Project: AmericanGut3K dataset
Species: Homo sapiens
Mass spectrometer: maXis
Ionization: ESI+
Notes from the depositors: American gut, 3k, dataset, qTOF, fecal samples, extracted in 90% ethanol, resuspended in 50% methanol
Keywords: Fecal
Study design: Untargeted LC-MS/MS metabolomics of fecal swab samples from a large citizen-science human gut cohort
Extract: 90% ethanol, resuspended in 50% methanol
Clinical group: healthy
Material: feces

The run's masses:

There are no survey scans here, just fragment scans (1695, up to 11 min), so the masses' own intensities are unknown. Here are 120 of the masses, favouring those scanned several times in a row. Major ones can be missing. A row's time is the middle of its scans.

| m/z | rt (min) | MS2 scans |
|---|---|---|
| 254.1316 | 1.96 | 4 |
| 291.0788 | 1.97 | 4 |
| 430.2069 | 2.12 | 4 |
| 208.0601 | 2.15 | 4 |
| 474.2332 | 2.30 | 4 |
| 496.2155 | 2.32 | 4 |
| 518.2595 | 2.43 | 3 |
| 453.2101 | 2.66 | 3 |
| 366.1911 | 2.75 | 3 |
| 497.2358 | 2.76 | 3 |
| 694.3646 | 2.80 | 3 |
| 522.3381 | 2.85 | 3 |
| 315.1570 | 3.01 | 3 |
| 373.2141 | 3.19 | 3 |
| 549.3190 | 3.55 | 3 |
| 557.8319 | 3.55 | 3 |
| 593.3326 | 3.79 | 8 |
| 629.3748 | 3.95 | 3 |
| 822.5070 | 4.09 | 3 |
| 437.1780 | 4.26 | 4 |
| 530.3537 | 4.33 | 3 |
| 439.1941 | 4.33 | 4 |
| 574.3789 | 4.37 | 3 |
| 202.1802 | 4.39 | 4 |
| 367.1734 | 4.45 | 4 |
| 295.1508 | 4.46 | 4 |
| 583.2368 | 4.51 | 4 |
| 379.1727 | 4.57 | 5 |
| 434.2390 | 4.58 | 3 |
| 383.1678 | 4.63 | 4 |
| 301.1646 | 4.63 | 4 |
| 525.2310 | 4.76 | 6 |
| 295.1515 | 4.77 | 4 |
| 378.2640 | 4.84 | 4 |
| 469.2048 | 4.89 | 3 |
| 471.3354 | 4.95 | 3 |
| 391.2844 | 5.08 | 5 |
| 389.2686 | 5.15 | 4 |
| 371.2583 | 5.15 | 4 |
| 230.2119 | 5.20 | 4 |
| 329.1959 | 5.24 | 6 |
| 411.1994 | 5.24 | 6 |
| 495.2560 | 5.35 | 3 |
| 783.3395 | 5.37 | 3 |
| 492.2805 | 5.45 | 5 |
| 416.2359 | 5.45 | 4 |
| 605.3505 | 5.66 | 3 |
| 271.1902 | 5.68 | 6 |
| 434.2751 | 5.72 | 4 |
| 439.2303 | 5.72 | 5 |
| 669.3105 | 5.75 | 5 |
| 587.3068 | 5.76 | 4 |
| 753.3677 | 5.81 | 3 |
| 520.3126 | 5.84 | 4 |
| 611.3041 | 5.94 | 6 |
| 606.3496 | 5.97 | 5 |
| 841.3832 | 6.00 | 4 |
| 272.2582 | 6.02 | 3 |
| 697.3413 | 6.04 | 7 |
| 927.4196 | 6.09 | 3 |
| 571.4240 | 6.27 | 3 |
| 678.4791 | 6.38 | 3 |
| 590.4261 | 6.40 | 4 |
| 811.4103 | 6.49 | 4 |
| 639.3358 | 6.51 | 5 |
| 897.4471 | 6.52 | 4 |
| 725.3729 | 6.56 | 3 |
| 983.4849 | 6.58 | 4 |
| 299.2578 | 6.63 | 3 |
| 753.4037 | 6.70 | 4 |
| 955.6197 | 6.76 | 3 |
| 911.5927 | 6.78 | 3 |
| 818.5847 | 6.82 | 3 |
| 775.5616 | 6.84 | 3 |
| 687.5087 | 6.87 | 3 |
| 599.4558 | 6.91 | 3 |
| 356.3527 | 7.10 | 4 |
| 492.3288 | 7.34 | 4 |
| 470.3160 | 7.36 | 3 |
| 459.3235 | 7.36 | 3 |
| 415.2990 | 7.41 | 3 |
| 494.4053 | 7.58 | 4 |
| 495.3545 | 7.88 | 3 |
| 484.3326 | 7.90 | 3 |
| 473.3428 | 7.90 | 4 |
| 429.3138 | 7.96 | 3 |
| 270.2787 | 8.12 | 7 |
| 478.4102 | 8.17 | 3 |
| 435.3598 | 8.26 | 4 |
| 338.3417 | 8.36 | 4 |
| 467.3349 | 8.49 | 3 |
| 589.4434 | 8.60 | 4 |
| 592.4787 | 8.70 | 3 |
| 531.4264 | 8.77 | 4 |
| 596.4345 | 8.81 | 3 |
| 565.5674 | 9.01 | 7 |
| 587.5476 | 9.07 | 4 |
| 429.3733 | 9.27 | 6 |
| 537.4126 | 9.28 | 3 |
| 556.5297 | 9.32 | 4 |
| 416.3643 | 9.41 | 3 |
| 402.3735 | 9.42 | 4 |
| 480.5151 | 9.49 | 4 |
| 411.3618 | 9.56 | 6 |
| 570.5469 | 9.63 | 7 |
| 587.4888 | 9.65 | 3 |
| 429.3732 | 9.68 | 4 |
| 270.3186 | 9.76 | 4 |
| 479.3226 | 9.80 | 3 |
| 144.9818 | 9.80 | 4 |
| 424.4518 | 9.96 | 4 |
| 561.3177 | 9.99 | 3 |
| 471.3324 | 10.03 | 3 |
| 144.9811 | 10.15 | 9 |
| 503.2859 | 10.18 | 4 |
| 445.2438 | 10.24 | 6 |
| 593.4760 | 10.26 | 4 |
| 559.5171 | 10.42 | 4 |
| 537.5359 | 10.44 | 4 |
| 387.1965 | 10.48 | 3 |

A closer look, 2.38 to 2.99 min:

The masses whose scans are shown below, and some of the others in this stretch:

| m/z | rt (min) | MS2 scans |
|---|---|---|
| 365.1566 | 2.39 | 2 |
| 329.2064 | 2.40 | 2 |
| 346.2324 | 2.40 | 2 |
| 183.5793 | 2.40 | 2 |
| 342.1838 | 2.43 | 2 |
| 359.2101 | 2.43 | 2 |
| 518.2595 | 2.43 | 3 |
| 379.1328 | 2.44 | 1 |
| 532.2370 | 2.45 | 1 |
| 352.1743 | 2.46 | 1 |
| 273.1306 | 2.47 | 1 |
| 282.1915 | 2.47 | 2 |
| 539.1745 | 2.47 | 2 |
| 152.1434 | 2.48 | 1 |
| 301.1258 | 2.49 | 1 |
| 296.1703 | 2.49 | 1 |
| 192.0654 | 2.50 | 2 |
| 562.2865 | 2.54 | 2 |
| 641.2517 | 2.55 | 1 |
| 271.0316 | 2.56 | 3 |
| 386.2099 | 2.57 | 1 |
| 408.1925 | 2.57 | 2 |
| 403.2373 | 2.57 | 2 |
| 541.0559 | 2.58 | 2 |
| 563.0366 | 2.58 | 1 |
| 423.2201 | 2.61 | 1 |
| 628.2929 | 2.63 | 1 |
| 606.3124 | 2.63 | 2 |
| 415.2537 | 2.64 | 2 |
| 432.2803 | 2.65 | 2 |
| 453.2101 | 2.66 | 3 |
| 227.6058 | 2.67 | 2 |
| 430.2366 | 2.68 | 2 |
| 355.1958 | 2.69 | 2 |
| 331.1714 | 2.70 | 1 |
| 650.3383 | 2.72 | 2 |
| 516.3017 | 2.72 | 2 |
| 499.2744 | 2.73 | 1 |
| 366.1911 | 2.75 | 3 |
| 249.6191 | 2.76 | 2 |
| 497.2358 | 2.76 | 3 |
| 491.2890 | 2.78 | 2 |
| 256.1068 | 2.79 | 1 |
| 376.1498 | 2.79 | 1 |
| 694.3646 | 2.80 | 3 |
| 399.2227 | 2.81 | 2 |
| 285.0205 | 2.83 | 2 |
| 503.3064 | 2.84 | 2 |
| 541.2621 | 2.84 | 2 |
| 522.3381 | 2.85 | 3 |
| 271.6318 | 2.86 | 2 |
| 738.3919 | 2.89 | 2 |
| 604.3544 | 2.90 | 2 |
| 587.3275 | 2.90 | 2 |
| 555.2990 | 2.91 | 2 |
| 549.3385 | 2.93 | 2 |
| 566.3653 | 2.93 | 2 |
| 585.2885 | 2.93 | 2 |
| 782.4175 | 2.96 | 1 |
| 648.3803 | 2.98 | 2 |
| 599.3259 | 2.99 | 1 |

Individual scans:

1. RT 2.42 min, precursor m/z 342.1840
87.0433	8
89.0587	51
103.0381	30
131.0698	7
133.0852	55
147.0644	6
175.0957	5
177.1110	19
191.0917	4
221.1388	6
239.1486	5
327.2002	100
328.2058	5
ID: Likely magnesium adduct ion: MgC18H28N3S+.

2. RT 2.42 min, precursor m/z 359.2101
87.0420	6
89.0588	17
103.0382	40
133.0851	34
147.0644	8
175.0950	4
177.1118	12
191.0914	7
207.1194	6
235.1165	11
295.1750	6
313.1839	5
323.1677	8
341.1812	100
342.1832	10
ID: Likely magnesium adduct ion: MgC17H35O4S+.

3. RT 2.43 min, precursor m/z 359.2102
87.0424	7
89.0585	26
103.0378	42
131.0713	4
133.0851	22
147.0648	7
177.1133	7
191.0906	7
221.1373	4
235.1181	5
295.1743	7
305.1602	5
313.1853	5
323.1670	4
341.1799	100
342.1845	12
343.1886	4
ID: Likely magnesium adduct ion: MgC17H35O4S+.

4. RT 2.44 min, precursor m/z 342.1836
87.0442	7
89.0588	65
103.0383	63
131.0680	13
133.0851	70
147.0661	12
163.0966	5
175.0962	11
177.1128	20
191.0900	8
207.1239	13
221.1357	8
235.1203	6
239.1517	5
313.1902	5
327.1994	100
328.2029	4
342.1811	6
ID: Likely magnesium adduct ion: MgC18H28N3S+.

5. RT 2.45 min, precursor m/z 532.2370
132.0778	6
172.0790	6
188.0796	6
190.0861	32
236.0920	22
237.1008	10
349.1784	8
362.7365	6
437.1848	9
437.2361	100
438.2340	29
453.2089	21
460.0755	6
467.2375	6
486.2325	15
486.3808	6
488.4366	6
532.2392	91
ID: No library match. Formula: undetermined. Losses from the precursor: CH2O2 to 486.2325.

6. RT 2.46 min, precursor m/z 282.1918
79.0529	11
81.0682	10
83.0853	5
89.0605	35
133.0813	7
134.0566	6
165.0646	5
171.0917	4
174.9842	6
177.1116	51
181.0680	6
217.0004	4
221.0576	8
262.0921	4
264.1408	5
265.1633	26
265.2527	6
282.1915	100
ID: Composition C12H28NO6+; not identified further. A better scan would help confirm this.
Annotated peaks:
  83.0853: C6H11+
  89.0605: C4H9O2+
  265.1633: C12H25O6+
  282.1915: precursor

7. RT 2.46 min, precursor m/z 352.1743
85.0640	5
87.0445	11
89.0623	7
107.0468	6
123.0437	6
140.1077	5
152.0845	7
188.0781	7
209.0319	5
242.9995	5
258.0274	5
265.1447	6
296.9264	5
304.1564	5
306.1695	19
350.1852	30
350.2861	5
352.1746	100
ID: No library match. Formula: undetermined. Losses from the precursor: CH2O2 to 306.1695. By mass alone: 140.1077 C8H14NO+, 87.0445 C4H7O2+.

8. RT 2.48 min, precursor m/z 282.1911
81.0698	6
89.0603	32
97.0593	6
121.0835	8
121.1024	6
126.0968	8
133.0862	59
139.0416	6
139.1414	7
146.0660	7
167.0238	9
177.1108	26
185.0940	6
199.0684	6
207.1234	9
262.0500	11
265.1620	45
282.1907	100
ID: Ion formula probably C12H28NO6+.
Annotated peaks:
  81.0698: C6H9+
  89.0603: C4H9O2+
  133.0862: C6H13O3+
  207.1234: C9H19O5+
  282.1907: precursor

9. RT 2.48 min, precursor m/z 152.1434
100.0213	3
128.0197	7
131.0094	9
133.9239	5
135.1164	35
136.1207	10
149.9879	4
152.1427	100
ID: Composition C10H18N+; not identified further.

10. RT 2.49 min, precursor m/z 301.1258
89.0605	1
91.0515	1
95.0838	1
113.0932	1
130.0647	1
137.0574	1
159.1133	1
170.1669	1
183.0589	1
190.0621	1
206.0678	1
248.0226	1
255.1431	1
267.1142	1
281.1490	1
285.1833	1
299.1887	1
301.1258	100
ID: Ion formula probably C12H22NaO7+. Another ion of the same compound would help confirm this.

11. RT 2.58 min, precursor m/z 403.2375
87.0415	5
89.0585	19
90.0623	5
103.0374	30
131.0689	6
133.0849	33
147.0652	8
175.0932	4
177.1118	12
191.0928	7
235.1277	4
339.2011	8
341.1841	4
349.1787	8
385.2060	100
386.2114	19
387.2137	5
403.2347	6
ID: Likely magnesium adduct ion: MgC14H36N4O6Na+.

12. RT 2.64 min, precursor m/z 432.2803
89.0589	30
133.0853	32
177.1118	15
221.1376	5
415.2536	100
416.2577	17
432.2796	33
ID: Likely Nonaethylene glycol, OCCOCCOCCOCCOCCOCCOCCOCCOCCO (C18H38O10, [M+NH4]+). Class: Organooxygen compounds.
Annotated peaks:
  89.0589: C4H9O2+
  133.0853: C6H13O3+
  221.1376: C10H21O5+
  415.2536: C18H39O10+
  432.2796: precursor
Structure candidates for C18H38O10 [M+NH4]+, most likely first:
  Nonaethylene glycol, OCCOCCOCCOCCOCCOCCOCCOCCOCCO: 87%
  something else: 13%

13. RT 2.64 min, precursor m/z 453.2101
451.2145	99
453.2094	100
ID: Comes out with scan 12, and together they fit one molecule, C18H38O10, as [M+NH4]+ there and [M+K]+ here. So this ion is probably C18H38KO10+.

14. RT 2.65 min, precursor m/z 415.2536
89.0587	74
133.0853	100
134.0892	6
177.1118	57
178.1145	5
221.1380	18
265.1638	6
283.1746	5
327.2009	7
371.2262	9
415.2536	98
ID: Comes out with scan 12, and together they fit one molecule, C18H38O10, as [M+NH4]+ there and [M+H]+ here. Nonaethylene glycol, C18H38O10, [M+H]+, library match (level 2). SMILES O(CCOCCOCCOCCO)CCOCCOCCOCCOCCO. Class: Organic oxygen compounds / Organooxygen compounds.
Annotated peaks:
  89.0587: C4H9O2+
  133.0853: C6H13O3+
  221.1380: C10H21O5+
  265.1638: C12H25O6+
  283.1746: C12H27O7+
  327.2009: C14H31O8+
  371.2262: C16H35O9+
  415.2536: precursor

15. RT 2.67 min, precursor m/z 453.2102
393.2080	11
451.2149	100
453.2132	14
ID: Comes out with scan 12, and the two masses fit one molecule, C18H38O10, as [M+NH4]+ there and [M+K]+ here. So this ion is probably C18H38KO10+.

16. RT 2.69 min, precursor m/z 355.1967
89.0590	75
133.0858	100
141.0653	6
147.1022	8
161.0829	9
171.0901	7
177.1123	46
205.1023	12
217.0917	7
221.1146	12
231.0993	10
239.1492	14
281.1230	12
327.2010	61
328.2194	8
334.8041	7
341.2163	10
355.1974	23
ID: Likely formula C15H30O9 ([M+H]+, ion C15H31O9+).
Annotated peaks:
  89.0590: C4H9O2+
  133.0858: C6H13O3+
  147.1022: C7H15O3+
  239.1492: C10H23O6+
  281.1230: C11H21O8+
  327.2010: C14H31O8+
  355.1974: precursor
Structure candidates for C15H30O9 [M+H]+, most likely first:
  O=COCCOCCOCCOCCOCCOCCOCCO (in silico): 19%
  something else: 81%

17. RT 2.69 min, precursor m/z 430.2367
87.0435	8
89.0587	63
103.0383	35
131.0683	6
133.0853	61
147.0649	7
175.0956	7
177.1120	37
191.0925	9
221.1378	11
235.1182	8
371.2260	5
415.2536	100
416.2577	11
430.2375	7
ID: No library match. Formula: undetermined. By mass alone: 103.0383 C4H7O3+, 89.0587 C4H9O2+, 87.0435 C4H7O2+.

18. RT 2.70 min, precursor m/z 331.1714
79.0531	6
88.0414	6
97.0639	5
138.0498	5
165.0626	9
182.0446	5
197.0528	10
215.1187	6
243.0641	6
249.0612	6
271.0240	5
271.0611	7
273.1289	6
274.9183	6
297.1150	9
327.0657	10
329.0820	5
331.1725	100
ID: Ion formula probably C14H28NaO7+. Another ion of the same compound would help confirm this.

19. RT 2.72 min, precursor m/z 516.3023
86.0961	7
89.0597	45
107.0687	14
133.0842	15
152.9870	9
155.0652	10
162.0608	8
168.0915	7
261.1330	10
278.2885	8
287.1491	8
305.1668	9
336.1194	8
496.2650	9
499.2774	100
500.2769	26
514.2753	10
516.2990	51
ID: Ion formula probably C22H46NO12+. A better scan would help confirm this.

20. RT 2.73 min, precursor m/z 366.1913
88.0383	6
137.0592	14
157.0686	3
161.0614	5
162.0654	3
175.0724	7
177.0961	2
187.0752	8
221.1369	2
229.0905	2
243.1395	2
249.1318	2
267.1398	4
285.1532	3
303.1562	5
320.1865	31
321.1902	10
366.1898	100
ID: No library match. Formula: undetermined. Losses from the precursor: CH2O2 to 320.1865. By mass alone: 88.0383 C3H6NO2+.

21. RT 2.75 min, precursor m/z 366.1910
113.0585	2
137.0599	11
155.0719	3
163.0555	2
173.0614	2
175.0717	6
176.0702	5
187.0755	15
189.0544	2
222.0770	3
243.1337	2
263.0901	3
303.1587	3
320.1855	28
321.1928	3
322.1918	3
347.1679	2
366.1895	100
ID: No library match. Formula: undetermined. Losses from the precursor: CH2O2 to 320.1855.

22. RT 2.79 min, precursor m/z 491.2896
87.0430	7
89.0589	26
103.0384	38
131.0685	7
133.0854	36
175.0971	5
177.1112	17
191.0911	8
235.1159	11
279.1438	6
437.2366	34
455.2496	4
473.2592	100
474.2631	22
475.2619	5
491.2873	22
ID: Ion formula probably C28H44O5P+. The call may need more than this one scan.

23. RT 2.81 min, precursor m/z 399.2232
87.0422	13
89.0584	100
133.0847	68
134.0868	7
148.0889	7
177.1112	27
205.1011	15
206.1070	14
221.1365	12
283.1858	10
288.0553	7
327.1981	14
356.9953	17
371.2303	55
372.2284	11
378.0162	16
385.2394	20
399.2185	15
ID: Ion formula probably C17H35O10+. A better scan would help confirm this.

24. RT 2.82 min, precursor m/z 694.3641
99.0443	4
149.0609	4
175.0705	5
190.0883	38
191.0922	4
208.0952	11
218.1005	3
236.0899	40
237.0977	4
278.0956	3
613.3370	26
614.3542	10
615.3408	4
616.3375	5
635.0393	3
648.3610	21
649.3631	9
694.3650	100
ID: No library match. Formula: undetermined. By mass alone: 99.0443 C5H7O2+.

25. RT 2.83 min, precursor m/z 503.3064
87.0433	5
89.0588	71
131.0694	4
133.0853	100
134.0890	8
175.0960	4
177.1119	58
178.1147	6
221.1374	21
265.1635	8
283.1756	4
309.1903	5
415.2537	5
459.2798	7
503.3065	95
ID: C22H46O12, seen as [M+H]+. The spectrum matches undecaethylene glycol, OCCOCCOCCOCCOCCOCCOCCOCCOCCOCCOCCO (MSI level 2). Class: Organooxygen compounds.
Annotated peaks:
  87.0433: C4H7O2+
  89.0588: C4H9O2+
  131.0694: C6H11O3+
  133.0853: C6H13O3+
  175.0960: C8H15O4+
  221.1374: C10H21O5+
  265.1635: C12H25O6+
  283.1756: C12H27O7+
  503.3065: precursor

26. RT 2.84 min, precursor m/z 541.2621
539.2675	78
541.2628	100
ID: Elutes with scan 25, and together they fit one molecule, C22H46O12, as [M+H]+ there and [M+K]+ here. The ion is then C22H46KO12+.

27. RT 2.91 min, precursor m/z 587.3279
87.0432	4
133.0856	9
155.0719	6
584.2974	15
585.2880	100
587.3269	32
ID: Ion formula probably C26H51O14+. A better scan would help confirm this. Some main peaks are unassigned, so the spectrum may be mixed.

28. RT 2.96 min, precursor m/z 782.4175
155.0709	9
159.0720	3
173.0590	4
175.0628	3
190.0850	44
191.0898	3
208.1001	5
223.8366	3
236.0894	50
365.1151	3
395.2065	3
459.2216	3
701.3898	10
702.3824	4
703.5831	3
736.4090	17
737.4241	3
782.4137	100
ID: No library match. Formula: undetermined. Losses from the precursor: CH2O2 to 736.4090. By mass alone: 155.0709 C8H11O3+.

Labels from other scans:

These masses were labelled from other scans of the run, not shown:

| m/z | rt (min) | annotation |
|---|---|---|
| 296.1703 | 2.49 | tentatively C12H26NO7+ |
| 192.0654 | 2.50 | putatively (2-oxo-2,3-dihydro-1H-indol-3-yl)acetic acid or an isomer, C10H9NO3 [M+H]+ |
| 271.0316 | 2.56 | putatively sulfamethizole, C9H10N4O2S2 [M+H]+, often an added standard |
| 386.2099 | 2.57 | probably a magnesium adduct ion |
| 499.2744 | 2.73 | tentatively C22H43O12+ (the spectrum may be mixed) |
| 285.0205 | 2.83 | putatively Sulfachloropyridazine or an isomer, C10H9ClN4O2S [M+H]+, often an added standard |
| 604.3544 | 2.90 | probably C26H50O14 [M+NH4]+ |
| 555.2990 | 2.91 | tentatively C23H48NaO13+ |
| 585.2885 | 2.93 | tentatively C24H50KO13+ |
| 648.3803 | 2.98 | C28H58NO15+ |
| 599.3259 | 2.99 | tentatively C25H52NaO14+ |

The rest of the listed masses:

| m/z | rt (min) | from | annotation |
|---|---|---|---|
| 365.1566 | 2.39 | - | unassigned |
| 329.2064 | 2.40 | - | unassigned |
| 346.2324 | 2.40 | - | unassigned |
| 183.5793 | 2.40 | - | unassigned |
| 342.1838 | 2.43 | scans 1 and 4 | probably a magnesium adduct ion |
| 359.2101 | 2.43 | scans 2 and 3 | probably a magnesium adduct ion, in a PEG-type series, so probably a contaminant |
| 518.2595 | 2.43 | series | likely a PEG-type polymer or detergent, one of a series with steps of C2H4O |
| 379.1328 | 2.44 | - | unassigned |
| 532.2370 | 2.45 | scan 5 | unassigned |
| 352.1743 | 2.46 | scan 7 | unassigned |
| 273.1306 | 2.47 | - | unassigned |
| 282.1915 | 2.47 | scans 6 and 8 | probably C12H28NO6+ |
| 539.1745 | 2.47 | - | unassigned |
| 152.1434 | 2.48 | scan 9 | probably C10H18N+ |
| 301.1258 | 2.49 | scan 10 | tentatively C12H22NaO7+ |
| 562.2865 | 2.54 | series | likely a PEG-type polymer or detergent, one of a series with steps of C2H4O |
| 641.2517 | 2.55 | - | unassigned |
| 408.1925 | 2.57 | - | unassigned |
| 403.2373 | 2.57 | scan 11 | probably a magnesium adduct ion, in a PEG-type series, so probably a contaminant |
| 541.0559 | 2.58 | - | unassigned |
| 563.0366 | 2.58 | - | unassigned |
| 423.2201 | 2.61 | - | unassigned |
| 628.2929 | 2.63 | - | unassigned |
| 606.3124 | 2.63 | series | likely a PEG-type polymer or detergent, one of a series with steps of C2H4O |
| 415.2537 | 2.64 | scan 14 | putatively Nonaethylene glycol, C18H38O10 [M+H]+, usually a lab contaminant |
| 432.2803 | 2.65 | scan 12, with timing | probably [M+NH4]+ of the molecule that gives 415.2537 (putatively Nonaethylene glycol), usually a lab contaminant |
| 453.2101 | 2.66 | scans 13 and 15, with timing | probably [M+K]+ of the molecule that gives 415.2537 (putatively Nonaethylene glycol), usually a lab contaminant |
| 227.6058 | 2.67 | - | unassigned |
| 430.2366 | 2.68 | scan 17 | unassigned |
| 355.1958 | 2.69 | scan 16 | probably C15H30O9 [M+H]+ |
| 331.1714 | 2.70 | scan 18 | tentatively C14H28NaO7+ |
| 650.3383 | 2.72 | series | likely a PEG-type polymer or detergent, one of a series with steps of C2H4O |
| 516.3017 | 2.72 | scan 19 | tentatively C22H46NO12+ |
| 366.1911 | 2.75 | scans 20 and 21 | unassigned |
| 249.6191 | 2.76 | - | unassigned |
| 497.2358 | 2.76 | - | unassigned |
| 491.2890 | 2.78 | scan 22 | tentatively C28H44O5P+, in a PEG-type series, so probably a contaminant |
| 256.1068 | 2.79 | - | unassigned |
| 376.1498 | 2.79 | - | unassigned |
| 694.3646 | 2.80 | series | likely a PEG-type polymer or detergent, one of a series with steps of C2H4O |
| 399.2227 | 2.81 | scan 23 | tentatively C17H35O10+ |
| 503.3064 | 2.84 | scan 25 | putatively undecaethylene glycol, C22H46O12 [M+H]+, usually a lab contaminant |
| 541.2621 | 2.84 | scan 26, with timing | probably [M+K]+ of the molecule that gives 503.3064 (putatively undecaethylene glycol), usually a lab contaminant |
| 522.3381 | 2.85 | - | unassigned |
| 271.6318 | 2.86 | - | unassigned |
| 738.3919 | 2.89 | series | likely a PEG-type polymer or detergent, one of a series with steps of C2H4O |
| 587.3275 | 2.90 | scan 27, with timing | probably [M+H]+ of the molecule that gives 604.3544 (C26H50O14) |
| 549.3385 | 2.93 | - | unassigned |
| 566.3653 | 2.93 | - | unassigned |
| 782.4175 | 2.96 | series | likely a PEG-type polymer or detergent, one of a series with steps of C2H4O |

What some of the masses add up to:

- At 2.64 min, 3 masses probably come from one molecule, putatively Nonaethylene glycol (C18H38O10), usually a lab contaminant: 415.2537 [M+H]+, 432.2803 [M+NH4]+ and 453.2101 [M+K]+.
- At 2.84 min, 2 masses probably come from one molecule, putatively undecaethylene glycol (C22H46O12), usually a lab contaminant: 503.3064 [M+H]+ and 541.2621 [M+K]+.
- At 2.90 min, 2 masses probably come from one molecule, C26H50O14: 604.3544 [M+NH4]+ and 587.3275 [M+H]+.